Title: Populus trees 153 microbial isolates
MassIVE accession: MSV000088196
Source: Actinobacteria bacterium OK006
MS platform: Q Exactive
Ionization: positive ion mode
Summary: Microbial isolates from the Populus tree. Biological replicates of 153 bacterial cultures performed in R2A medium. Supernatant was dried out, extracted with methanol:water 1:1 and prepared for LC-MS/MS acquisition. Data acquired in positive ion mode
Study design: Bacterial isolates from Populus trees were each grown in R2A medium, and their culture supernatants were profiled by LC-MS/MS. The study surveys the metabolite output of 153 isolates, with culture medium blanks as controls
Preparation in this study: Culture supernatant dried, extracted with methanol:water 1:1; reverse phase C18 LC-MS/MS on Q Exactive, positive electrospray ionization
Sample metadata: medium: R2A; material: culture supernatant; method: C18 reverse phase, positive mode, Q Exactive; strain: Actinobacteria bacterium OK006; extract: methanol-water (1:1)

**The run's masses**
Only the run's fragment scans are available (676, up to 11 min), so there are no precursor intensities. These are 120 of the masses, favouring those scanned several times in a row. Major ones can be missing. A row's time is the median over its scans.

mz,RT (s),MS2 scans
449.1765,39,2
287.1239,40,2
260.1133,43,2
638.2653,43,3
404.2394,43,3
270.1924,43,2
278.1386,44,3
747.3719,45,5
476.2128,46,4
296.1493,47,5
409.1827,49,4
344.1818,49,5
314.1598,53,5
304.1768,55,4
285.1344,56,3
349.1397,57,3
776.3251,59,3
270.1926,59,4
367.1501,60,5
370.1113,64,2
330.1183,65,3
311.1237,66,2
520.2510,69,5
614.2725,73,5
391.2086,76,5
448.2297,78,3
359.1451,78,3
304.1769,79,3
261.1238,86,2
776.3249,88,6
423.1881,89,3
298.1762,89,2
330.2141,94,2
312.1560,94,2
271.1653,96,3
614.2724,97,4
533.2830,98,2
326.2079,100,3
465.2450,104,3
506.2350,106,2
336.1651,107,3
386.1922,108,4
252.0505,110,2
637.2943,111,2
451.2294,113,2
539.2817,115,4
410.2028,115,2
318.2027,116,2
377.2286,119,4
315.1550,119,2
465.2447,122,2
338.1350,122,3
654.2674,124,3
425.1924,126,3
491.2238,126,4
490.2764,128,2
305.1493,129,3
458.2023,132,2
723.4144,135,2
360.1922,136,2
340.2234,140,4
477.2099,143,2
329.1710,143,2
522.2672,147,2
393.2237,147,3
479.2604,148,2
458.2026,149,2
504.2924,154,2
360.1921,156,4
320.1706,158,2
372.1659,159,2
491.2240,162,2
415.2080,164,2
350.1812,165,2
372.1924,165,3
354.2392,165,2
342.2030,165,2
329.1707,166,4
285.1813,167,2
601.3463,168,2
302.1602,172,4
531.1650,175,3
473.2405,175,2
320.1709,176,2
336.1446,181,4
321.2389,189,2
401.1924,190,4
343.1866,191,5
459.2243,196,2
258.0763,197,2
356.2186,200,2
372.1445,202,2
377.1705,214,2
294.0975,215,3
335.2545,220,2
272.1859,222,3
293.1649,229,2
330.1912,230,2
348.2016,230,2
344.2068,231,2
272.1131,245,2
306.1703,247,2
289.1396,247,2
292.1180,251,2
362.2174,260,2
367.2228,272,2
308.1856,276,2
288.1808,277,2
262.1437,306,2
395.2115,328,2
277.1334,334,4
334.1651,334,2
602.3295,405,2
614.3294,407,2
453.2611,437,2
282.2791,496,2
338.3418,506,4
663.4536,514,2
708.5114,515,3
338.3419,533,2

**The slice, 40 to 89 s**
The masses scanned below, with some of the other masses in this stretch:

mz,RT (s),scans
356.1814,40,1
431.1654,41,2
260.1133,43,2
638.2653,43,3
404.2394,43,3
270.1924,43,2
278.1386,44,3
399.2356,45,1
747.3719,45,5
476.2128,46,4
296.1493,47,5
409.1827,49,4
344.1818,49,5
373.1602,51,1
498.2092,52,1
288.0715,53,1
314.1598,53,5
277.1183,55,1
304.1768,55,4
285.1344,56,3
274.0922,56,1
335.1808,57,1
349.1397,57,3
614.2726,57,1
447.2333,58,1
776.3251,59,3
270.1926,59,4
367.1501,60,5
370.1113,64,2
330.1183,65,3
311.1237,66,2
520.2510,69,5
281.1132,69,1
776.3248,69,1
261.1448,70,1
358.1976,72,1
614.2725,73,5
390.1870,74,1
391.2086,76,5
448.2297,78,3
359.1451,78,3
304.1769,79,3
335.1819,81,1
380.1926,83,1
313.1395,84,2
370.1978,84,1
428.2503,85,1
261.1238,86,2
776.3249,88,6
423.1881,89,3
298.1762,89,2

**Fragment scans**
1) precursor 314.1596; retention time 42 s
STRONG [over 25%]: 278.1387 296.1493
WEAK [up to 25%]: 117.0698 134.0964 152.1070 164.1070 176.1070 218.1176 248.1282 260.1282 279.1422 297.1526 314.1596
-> C15H24NO6+; most likely C15H23NO6 as [M+H]+. No structure assigned.
Peaks:
- 314.1596 precursor
- 296.1493 C15H22NO5+ (H2O lost)
- 278.1387 C15H20NO4+ (2 H2O lost)
- 260.1282 C15H18NO3+ (3 H2O lost)
- 248.1282 C14H18NO3+
- 218.1176 C13H16NO2+
- 176.1070 C11H14NO+ (C4H10O5 lost)
- 164.1070 C10H14NO+ (C5H10O5 lost)
- 152.1070 C9H14NO+ (C6H10O5 lost)
- 117.0698 C9H9+ (C6H15NO6 lost)

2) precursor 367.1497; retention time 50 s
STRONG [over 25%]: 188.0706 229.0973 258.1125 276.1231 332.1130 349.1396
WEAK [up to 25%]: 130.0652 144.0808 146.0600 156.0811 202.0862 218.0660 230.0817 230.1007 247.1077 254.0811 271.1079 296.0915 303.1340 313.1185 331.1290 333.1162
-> Likely 1-beta-D-Glucopyranosyl-L-tryptophan, NC(Cc1cn(C2OC(CO)C(O)C(O)C2O)c2ccccc12)C(=O)O or a close isomer (C17H22N2O7, [M+H]+).
Peaks:
- 349.1396 C17H21N2O6+ (H2O lost)
- 332.1130 C17H18NO6+ (H2O + NH3 lost)
- 331.1290 C17H19N2O5+ (2 H2O lost)
- 313.1185 C17H17N2O4+ (3 H2O lost)
- 303.1340 C16H19N2O4+ (CH2O2 + H2O lost)
- 296.0915 C17H14NO4+
- 276.1231 C15H18NO4+ (C2H5NO3 lost)
- 271.1079 C15H15N2O3+
- 258.1125 C15H16NO3+ (C2H7NO4 lost)
- 254.0811 C15H12NO3+
- 247.1077 C13H15N2O3+ (C4H8O4 lost)
- 230.0817 C13H12NO3+ (C4H11NO4 lost)
- 229.0973 C13H13N2O2+ (C4H10O5 lost)
- 218.0660 C8H12NO6+ (C9H11NO lost)
- 202.0862 C12H12NO2+ (C5H11NO5 lost)
- 188.0706 C11H10NO2+ (C6H13NO5 lost)
- 156.0811 C11H10N+
- 146.0600 C9H8NO+
- 144.0808 C10H10N+
- 130.0652 C9H8N+

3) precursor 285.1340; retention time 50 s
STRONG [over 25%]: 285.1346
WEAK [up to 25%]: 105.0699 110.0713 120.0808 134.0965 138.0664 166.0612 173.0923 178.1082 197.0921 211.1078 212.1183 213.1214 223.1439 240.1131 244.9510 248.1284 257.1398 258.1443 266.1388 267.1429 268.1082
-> Ion formula probably C15H17N4O2+.
Peaks:
- 285.1346 precursor
- 268.1082 C15H14N3O2+ (NH3 lost)
- 257.1398 C14H17N4O+ (CO lost)
- 240.1131 C14H14N3O+ (CH3NO lost)
- 212.1183 C13H14N3+ (C2H3NO2 lost)
- 166.0612 C7H8N3O2+ (C8H9N lost)
- 138.0664 C6H8N3O+ (C9H9NO lost)
- 134.0965 C9H12N+ (C6H5N3O2 lost)
- 120.0808 C8H10N+ (C7H7N3O2 lost)
- 110.0713 C5H8N3+ (C10H9NO2 lost)
- 105.0699 C8H9+ (C7H8N4O2 lost)
Chance of each structure for C15H16N4O2 [M+H]+:
- CYCLO(-HIS-PHE), O=C1NC(Cc2cnc[nH]2)C(=O)NC1Cc1ccccc1 0.34
- other 0.66

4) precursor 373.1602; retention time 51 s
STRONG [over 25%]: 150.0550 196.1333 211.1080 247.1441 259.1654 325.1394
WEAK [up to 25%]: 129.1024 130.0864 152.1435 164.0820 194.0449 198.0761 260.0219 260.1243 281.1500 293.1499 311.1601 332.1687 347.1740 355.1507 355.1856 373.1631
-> Neutral losses: H2O to 355.1507, C6H10O5 to 211.1080. Tentative formulas, best first: C16H25N2O8+, score 0.75. Top candidate: [M+H]+ of C16H24N2O8. Under C16H25N2O8+: assigned ions: 355.1507 C16H23N2O7+, 325.1394 C15H21N2O6+, 311.1601 C15H23N2O5+, 293.1499 C15H21N2O4+, 281.1500 C14H21N2O4+, 259.1654 C12H23N2O4+, 247.1441 C14H19N2O2+, 211.1080 C10H15N2O3+, 198.0761 C9H12NO4+, 196.1333 C11H18NO2+, 194.0449 C9H8NO4+, 152.1435 C10H18N+, 150.0550 C8H8NO2+, 130.0864 C6H12NO2+, 129.1024 C6H13N2O+. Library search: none.

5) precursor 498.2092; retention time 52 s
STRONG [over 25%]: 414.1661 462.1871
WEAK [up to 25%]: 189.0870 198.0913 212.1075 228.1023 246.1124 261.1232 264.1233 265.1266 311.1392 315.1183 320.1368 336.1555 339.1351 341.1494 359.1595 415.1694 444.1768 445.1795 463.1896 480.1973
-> C22H32N3O10+; most likely C22H31N3O10 as [M+H]+. No structure assigned.
Peaks:
- 480.1973 C22H30N3O9+ (H2O lost)
- 462.1871 C22H28N3O8+ (2 H2O lost)
- 444.1768 C22H26N3O7+ (3 H2O lost)
- 414.1661 C21H24N3O6+
- 359.1595 C19H23N2O5+ (C3H9NO5 lost)
- 339.1351 C19H19N2O4+
- 336.1555 C16H22N3O5+ (C6H10O5 lost)
- 264.1233 C14H18NO4+
- 261.1232 C14H17N2O3+
- 246.1124 C14H16NO3+
- 198.0913 C13H12NO+
- 189.0870 C7H13N2O4+

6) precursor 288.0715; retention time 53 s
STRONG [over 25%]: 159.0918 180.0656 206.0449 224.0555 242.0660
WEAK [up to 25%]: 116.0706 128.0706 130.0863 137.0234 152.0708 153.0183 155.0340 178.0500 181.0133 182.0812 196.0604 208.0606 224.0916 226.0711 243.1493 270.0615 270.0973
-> C11H14NO8+; most likely C11H13NO8 as [M+H]+. No structure assigned. Likely class: Carboxylic acids and derivatives.
Peaks:
- 270.0615 C11H12NO7+ (H2O lost)
- 242.0660 C10H12NO6+ (CH2O2 lost)
- 226.0711 C10H12NO5+ (CH2O3 lost)
- 224.0555 C10H10NO5+ (CH2O2 + H2O lost)
- 208.0606 C10H10NO4+ (CH4O4 lost)
- 206.0449 C10H8NO4+
- 196.0604 C9H10NO4+ (C2H4O4 lost)
- 182.0812 C9H12NO3+ (C2H2O5 lost)
- 181.0133 C8H5O5+ (C3H9NO3 lost)
- 180.0656 C9H10NO3+ (C2H4O5 lost)
- 178.0500 C9H8NO3+ (C2H6O5 lost)
- 155.0340 C7H7O4+ (C4H7NO4 lost)
- 153.0183 C7H5O4+ (C4H9NO4 lost)
- 152.0708 C8H10NO2+ (C3H4O6 lost)
- 137.0234 C7H5O3+ (C4H9NO5 lost)
- 128.0706 C6H10NO2+ (C5H4O6 lost)
- 116.0706 C5H10NO2+ (C6H4O6 lost)

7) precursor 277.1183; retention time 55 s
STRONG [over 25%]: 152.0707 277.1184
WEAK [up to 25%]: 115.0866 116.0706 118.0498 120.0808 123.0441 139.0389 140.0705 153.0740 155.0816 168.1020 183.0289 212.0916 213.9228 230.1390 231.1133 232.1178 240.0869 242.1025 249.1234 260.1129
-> Likely JS-3, O=C1NC(Cc2ccc(O)c(O)c2)C(=O)N2CCCC12 or a close isomer (C14H16N2O4, [M+H]+).
Peaks:
- 277.1184 precursor
- 249.1234 C13H17N2O3+ (CO lost)
- 231.1133 C13H15N2O2+ (CH2O2 lost)
- 212.0916 C10H14NO4+ (C4H3N lost)
- 168.1020 C9H14NO2+ (C5H3NO2 lost)
- 155.0816 C7H11N2O2+ (C7H6O2 lost)
- 152.0707 C8H10NO2+ (C6H7NO2 lost)
- 140.0705 C7H10NO2+ (C7H7NO2 lost)
- 123.0441 C7H7O2+ (C7H10N2O2 lost)
- 118.0498 C4H8NO3+ (C10H9NO lost)
- 116.0706 C5H10NO2+ (C9H7NO2 lost)

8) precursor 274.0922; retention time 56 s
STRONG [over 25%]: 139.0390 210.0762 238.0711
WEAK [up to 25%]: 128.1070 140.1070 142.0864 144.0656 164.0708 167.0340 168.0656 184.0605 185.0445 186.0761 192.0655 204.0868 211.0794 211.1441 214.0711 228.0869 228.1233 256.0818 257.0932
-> C11H16NO7+; most likely C11H15NO7 as [M+H]+. No structure assigned.
Peaks:
- 256.0818 C11H14NO6+ (H2O lost)
- 238.0711 C11H12NO5+ (2 H2O lost)
- 228.0869 C10H14NO5+ (CH2O2 lost)
- 214.0711 C9H12NO5+ (C2H4O2 lost)
- 210.0762 C10H12NO4+ (CH2O2 + H2O lost)
- 204.0868 C8H14NO5+ (C3H2O2 lost)
- 192.0655 C10H10NO3+
- 186.0761 C8H12NO4+ (C3H4O3 lost)
- 185.0445 C8H9O5+ (C3H7NO2 lost)
- 184.0605 C8H10NO4+ (C3H6O3 lost)
- 168.0656 C8H10NO3+ (C3H6O4 lost)
- 167.0340 C8H7O4+ (C3H9NO3 lost)
- 164.0708 C9H10NO2+ (C2H6O5 lost)
- 144.0656 C6H10NO3+ (C5H6O4 lost)
- 142.0864 C7H12NO2+ (C4H4O5 lost)
- 140.1070 C8H14NO+ (C3H2O6 lost)
- 139.0390 C7H7O3+ (C4H9NO4 lost)
- 128.1070 C7H14NO+ (C4H2O6 lost)

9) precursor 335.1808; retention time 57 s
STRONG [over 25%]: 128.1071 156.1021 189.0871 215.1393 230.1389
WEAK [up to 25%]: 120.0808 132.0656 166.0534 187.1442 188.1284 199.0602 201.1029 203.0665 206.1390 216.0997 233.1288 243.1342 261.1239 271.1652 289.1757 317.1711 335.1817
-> C14H27N2O7+; most likely C14H26N2O7 as [M+H]+. No structure assigned.
Peaks:
- 335.1817 precursor
- 317.1711 C14H25N2O6+ (H2O lost)
- 289.1757 C13H25N2O5+ (CH2O2 lost)
- 271.1652 C13H23N2O4+ (CH2O2 + H2O lost)
- 243.1342 C11H19N2O4+ (C3H8O3 lost)
- 233.1288 C13H17N2O2+
- 230.1389 C11H20NO4+ (C3H7NO3 lost)
- 215.1393 C10H19N2O3+ (C4H8O4 lost)
- 206.1390 C9H20NO4+ (C5H7NO3 lost)
- 203.0665 C7H11N2O5+ (C7H16O2 lost)
- 201.1029 C12H13N2O+
- 189.0871 C7H13N2O4+ (C7H14O3 lost)
- 188.1284 C9H18NO3+ (C5H9NO4 lost)
- 187.1442 C9H19N2O2+ (C5H8O5 lost)
- 156.1021 C8H14NO2+ (C6H13NO5 lost)
- 132.0656 C5H10NO3+
- 128.1071 C7H14NO+
- 120.0808 C8H10N+

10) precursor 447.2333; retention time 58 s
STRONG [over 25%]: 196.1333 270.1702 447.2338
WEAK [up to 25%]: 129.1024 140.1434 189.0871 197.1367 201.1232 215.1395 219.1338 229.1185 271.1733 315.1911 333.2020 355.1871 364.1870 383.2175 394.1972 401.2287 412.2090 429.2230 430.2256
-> C20H35N2O9+; most likely C20H34N2O9 as [M+H]+. No structure assigned.
Peaks:
- 447.2338 precursor
- 429.2230 C20H33N2O8+ (H2O lost)
- 401.2287 C19H33N2O7+ (CH2O2 lost)
- 383.2175 C19H31N2O6+ (CH2O2 + H2O lost)
- 355.1871 C17H27N2O6+ (C3H8O3 lost)
- 333.2020 C15H29N2O6+ (C5H6O3 lost)
- 315.1911 C15H27N2O5+ (C5H8O4 lost)
- 270.1702 C14H24NO4+ (C6H11NO5 lost)
- 229.1185 C10H17N2O4+
- 219.1338 C9H19N2O4+
- 215.1395 C10H19N2O3+
- 201.1232 C9H17N2O3+
- 196.1333 C11H18NO2+
- 189.0871 C7H13N2O4+
- 140.1434 C9H18N+
- 129.1024 C6H13N2O+

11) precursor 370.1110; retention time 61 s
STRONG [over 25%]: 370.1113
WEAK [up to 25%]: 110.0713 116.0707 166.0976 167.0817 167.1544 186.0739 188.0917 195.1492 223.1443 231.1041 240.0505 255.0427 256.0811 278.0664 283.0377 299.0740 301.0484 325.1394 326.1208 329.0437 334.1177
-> Composition C14H21NNaO9+; not identified further. Another ion of the same compound would help confirm this.

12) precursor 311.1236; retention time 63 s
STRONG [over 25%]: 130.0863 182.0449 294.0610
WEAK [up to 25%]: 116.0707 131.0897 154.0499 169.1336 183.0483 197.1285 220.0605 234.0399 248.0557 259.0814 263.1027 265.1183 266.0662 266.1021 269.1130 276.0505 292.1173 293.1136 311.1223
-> C14H19N2O6+; most likely C14H18N2O6 as [M+H]+. No structure assigned.
Peaks:
- 311.1223 precursor
- 266.0662 C12H12NO6+ (C2H7N lost)
- 265.1183 C13H17N2O4+ (CH2O2 lost)
- 248.0557 C12H10NO5+
- 234.0399 C11H8NO5+
- 197.1285 C10H17N2O2+ (C4H2O4 lost)
- 182.0449 C8H8NO4+ (C6H11NO2 lost)
- 130.0863 C6H12NO2+ (C8H7NO4 lost)

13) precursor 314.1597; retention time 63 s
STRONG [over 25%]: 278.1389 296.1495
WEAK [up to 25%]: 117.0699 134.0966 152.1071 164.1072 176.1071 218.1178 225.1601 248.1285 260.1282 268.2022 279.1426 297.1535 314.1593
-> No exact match. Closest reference: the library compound, CC(CO)NC(C=O)C(O)C(O)C(O)CO ([M+H]+ 238.1285), shifted by +76.0313 (+C6H4). That gives C15H23NO6 ([M+H]+). The formula is firmer than the structure.
Peaks:
- 314.1593 precursor
- 296.1495 C15H22NO5+ (H2O lost)
- 278.1389 C15H20NO4+ (2 H2O lost)
- 260.1282 C15H18NO3+ (3 H2O lost)
- 248.1285 C14H18NO3+
- 218.1178 C13H16NO2+
- 176.1071 C11H14NO+ (C4H10O5 lost)
- 164.1072 C10H14NO+ (C5H10O5 lost)
- 152.1071 C9H14NO+ (C6H10O5 lost)
- 134.0966 C9H12N+ (C6H12O6 lost)

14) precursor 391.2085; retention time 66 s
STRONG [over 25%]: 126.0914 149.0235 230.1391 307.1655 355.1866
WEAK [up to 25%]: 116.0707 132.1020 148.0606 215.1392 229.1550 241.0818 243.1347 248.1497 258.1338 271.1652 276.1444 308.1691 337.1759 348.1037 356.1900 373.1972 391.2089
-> Ion formula probably C17H31N2O8+.
Peaks:
- 391.2089 precursor
- 373.1972 C17H29N2O7+ (H2O lost)
- 355.1866 C17H27N2O6+ (2 H2O lost)
- 337.1759 C17H25N2O5+ (3 H2O lost)
- 307.1655 C16H23N2O4+
- 276.1444 C12H22NO6+ (C5H9NO2 lost)
- 271.1652 C13H23N2O4+ (C4H8O4 lost)
- 258.1338 C12H20NO5+ (C5H11NO3 lost)
- 248.1497 C11H22NO5+ (C6H9NO3 lost)
- 243.1347 C11H19N2O4+ (C6H12O4 lost)
- 230.1391 C11H20NO4+ (C6H11NO4 lost)
- 229.1550 C11H21N2O3+ (C6H10O5 lost)
- 215.1392 C10H19N2O3+ (C7H12O5 lost)
- 149.0235 C8H5O3+
- 148.0606 C5H10NO4+
- 132.1020 C6H14NO2+
- 126.0914 C7H12NO+
- 116.0707 C5H10NO2+

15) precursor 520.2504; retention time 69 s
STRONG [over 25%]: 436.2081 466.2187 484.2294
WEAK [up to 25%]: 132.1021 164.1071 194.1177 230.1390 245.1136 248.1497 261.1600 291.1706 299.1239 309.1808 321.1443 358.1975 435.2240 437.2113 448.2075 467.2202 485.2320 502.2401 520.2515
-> Ion formula probably C22H38N3O11+.
Peaks:
- 520.2515 precursor
- 502.2401 C22H36N3O10+ (H2O lost)
- 484.2294 C22H34N3O9+ (2 H2O lost)
- 466.2187 C22H32N3O8+ (3 H2O lost)
- 448.2075 C22H30N3O7+
- 436.2081 C21H30N3O7+
- 435.2240 C20H35O10+ (C2H3N3O lost)
- 358.1975 C16H28N3O6+ (C6H10O5 lost)
- 309.1808 C16H25N2O4+
- 299.1239 C13H19N2O6+
- 291.1706 C16H23N2O3+
- 261.1600 C15H21N2O2+
- 245.1136 C10H17N2O5+
- 230.1390 C11H20NO4+
- 194.1177 C11H16NO2+
- 164.1071 C10H14NO+
- 132.1021 C6H14NO2+

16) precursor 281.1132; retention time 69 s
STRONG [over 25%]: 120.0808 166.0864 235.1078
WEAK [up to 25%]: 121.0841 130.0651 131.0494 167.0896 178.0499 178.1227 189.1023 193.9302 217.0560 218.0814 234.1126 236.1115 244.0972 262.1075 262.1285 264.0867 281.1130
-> Likely Asp-Phe, NC(CC(=O)O)C(=O)NC(Cc1ccccc1)C(=O)O or a close isomer (C13H16N2O5, [M+H]+).
Peaks:
- 281.1130 precursor
- 235.1078 C12H15N2O3+ (CH2O2 lost)
- 218.0814 C12H12NO3+ (CH5NO2 lost)
- 189.1023 C11H13N2O+ (C2H4O4 lost)
- 178.1227 C11H16NO+ (C2HNO4 lost)
- 178.0499 C9H8NO3+ (C4H9NO2 lost)
- 166.0864 C9H12NO2+ (C4H5NO3 lost)
- 120.0808 C8H10N+ (C5H7NO5 lost)

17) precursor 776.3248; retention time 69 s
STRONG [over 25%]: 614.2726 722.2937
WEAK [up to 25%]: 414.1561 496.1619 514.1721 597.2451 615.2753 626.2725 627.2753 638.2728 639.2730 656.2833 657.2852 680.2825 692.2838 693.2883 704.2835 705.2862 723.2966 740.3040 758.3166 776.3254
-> Neutral losses: 3 H2O to 722.2937, C6H10O5 to 614.2726. No confident formula. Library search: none.

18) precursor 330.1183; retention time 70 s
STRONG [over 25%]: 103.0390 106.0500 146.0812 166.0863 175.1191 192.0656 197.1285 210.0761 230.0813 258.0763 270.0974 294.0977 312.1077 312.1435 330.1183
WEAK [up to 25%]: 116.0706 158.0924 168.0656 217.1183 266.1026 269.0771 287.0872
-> Composition C14H20NO8+; not identified further.
Peaks:
- 330.1183 precursor
- 312.1077 C14H18NO7+ (H2O lost)
- 294.0977 C14H16NO6+ (2 H2O lost)
- 270.0974 C12H16NO6+ (C2H4O2 lost)
- 266.1026 C13H16NO5+ (CH2O2 + H2O lost)
- 258.0763 C14H12NO4+
- 230.0813 C13H12NO3+
- 210.0761 C10H12NO4+ (C4H8O4 lost)
- 192.0656 C10H10NO3+ (C4H10O5 lost)
- 168.0656 C8H10NO3+ (C6H10O5 lost)
- 166.0863 C9H12NO2+ (C5H8O6 lost)
- 146.0812 C6H12NO3+ (C8H8O5 lost)
- 116.0706 C5H10NO2+
- 106.0500 C3H8NO3+
- 103.0390 C4H7O3+

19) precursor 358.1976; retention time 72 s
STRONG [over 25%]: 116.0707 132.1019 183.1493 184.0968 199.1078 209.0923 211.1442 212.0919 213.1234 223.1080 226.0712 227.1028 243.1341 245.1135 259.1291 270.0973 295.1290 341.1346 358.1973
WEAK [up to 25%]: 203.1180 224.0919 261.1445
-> C16H28N3O6+; most likely C16H27N3O6 as [M+H]+. No structure assigned.
Peaks:
- 358.1973 precursor
- 295.1290 C14H19N2O5+
- 270.0973 C12H16NO6+ (C4H12N2 lost)
- 261.1445 C11H21N2O5+ (C5H7NO lost)
- 259.1291 C11H19N2O5+ (C5H9NO lost)
- 245.1135 C10H17N2O5+ (C6H11NO lost)
- 243.1341 C11H19N2O4+ (C5H9NO2 lost)
- 227.1028 C10H15N2O4+ (C6H13NO2 lost)
- 226.0712 C10H12NO5+ (C6H16N2O lost)
- 224.0919 C11H14NO4+ (C5H14N2O2 lost)
- 223.1080 C11H15N2O3+ (C5H13NO3 lost)
- 213.1234 C10H17N2O3+ (C6H11NO3 lost)
- 212.0919 C10H14NO4+ (C6H14N2O2 lost)
- 211.1442 C11H19N2O2+ (C5H9NO4 lost)
- 209.0923 C10H13N2O3+ (C6H15NO3 lost)
- 199.1078 C9H15N2O3+ (C7H13NO3 lost)
- 184.0968 C9H14NO3+ (C7H14N2O3 lost)
- 183.1493 C10H19N2O+ (C6H9NO5 lost)
- 132.1019 C6H14NO2+
- 116.0707 C5H10NO2+

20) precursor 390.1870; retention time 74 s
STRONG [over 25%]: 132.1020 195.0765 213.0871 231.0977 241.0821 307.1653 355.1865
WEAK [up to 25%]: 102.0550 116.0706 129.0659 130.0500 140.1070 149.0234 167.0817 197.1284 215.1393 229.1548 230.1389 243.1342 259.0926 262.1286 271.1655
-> Tentatively Glu-Ile-Glu, CCC(C)C(NC(=O)C(N)CCC(=O)O)C(=O)NC(CCC(=O)O)C(=O)O or a related isomer (C16H27N3O8, [M+H]+).
Peaks:
- 271.1655 C13H23N2O4+ (C3H5NO4 lost)
- 262.1286 C11H20NO6+ (C5H8N2O2 lost)
- 259.0926 C10H15N2O6+ (C6H13NO2 lost)
- 243.1342 C11H19N2O4+ (C5H9NO4 lost)
- 241.0821 C10H13N2O5+ (C6H15NO3 lost)
- 231.0977 C9H15N2O5+ (C7H13NO3 lost)
- 230.1389 C11H20NO4+ (C5H8N2O4 lost)
- 229.1548 C11H21N2O3+ (C5H7NO5 lost)
- 215.1393 C10H19N2O3+ (C6H9NO5 lost)
- 213.0871 C9H13N2O4+ (C7H15NO4 lost)
- 197.1284 C10H17N2O2+ (C6H11NO6 lost)
- 195.0765 C9H11N2O3+ (C7H17NO5 lost)
- 167.0817 C8H11N2O2+
- 149.0234 C8H5O3+
- 140.1070 C8H14NO+
- 132.1020 C6H14NO2+
- 130.0500 C5H8NO3+
- 129.0659 C5H9N2O2+
- 116.0706 C5H10NO2+
- 102.0550 C4H8NO2+

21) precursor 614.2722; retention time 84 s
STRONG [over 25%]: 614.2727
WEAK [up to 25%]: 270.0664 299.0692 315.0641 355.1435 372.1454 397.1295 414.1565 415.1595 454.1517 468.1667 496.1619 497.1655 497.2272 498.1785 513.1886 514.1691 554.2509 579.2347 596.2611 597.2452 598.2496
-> Neutral losses: NH3 to 597.2452, H2O to 596.2611. No confident formula. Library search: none.

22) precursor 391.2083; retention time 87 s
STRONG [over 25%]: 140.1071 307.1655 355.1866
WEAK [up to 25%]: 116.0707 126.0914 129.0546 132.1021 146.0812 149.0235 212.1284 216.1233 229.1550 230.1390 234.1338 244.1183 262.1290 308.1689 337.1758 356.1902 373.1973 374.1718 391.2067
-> Ion formula probably C17H31N2O8+.
Peaks:
- 391.2067 precursor
- 373.1973 C17H29N2O7+ (H2O lost)
- 355.1866 C17H27N2O6+ (2 H2O lost)
- 337.1758 C17H25N2O5+ (3 H2O lost)
- 307.1655 C16H23N2O4+
- 262.1290 C11H20NO6+ (C6H11NO2 lost)
- 244.1183 C11H18NO5+ (C6H13NO3 lost)
- 234.1338 C10H20NO5+ (C7H11NO3 lost)
- 230.1390 C11H20NO4+ (C6H11NO4 lost)
- 229.1550 C11H21N2O3+ (C6H10O5 lost)
- 216.1233 C10H18NO4+ (C7H13NO4 lost)
- 212.1284 C11H18NO3+ (C6H13NO5 lost)
- 149.0235 C8H5O3+
- 146.0812 C6H12NO3+
- 140.1071 C8H14NO+
- 132.1021 C6H14NO2+
- 129.0546 C6H9O3+
- 126.0914 C7H12NO+
- 116.0707 C5H10NO2+

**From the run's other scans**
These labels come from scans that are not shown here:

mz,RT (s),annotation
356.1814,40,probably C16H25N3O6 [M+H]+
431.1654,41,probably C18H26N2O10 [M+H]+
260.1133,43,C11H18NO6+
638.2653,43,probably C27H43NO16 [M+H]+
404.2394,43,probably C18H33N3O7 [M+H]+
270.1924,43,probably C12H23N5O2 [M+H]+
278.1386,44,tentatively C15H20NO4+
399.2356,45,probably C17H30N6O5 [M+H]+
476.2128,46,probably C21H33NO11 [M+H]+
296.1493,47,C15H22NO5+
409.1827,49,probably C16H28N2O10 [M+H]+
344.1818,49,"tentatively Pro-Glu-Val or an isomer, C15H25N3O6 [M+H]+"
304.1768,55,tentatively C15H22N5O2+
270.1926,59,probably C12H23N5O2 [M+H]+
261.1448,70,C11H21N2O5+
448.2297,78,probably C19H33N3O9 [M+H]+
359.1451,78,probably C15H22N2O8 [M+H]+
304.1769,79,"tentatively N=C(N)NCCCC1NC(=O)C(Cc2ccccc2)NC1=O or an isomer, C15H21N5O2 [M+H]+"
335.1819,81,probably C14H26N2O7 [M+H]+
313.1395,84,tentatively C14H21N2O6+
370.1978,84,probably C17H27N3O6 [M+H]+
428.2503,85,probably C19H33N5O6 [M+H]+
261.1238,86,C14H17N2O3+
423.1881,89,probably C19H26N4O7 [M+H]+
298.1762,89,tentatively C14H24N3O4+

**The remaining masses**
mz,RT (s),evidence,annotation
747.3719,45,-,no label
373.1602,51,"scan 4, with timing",probably [M+H-2H2O]+ of the molecule that gives 409.1827 (C16H28N2O10)
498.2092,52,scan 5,probably C22H31N3O10 [M+H]+
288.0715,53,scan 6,probably C11H13NO8 [M+H]+
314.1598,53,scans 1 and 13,probably C15H23NO6 [M+H]+
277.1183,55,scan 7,"likely JS-3 or an isomer, C14H16N2O4 [M+H]+"
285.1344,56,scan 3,tentatively C15H17N4O2+
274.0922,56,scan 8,probably C11H15NO7 [M+H]+
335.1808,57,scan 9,probably C14H26N2O7 [M+H]+
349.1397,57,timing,probably [M+H-H2O]+ of the molecule that gives 367.1501 (likely 1-beta-D-Glucopyranosyl-L-tryptophan or an isomer)
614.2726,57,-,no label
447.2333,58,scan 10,probably C20H34N2O9 [M+H]+
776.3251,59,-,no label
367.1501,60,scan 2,"likely 1-beta-D-Glucopyranosyl-L-tryptophan or an isomer, C17H22N2O7 [M+H]+"
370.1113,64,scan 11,probably C14H21NNaO9+
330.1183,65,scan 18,C14H20NO8+
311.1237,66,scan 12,probably C14H18N2O6 [M+H]+
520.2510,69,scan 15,tentatively C22H38N3O11+
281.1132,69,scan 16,"likely Asp-Phe or an isomer, C13H16N2O5 [M+H]+"
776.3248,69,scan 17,no label
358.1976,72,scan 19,probably C16H27N3O6 [M+H]+
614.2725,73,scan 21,no label
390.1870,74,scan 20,"tentatively Glu-Ile-Glu or an isomer, C16H27N3O8 [M+H]+"
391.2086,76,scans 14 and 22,tentatively C17H31N2O8+
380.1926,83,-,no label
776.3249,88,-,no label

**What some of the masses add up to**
- At 49 s, 2 masses probably come from one molecule, C16H28N2O10: 409.1827 [M+H]+ and 373.1602 [M+H-2H2O]+.
- At 60 s, 2 masses probably come from one molecule, likely 1-beta-D-Glucopyranosyl-L-tryptophan or an isomer (C17H22N2O7): 367.1501 [M+H]+ and 349.1397 [M+H-H2O]+.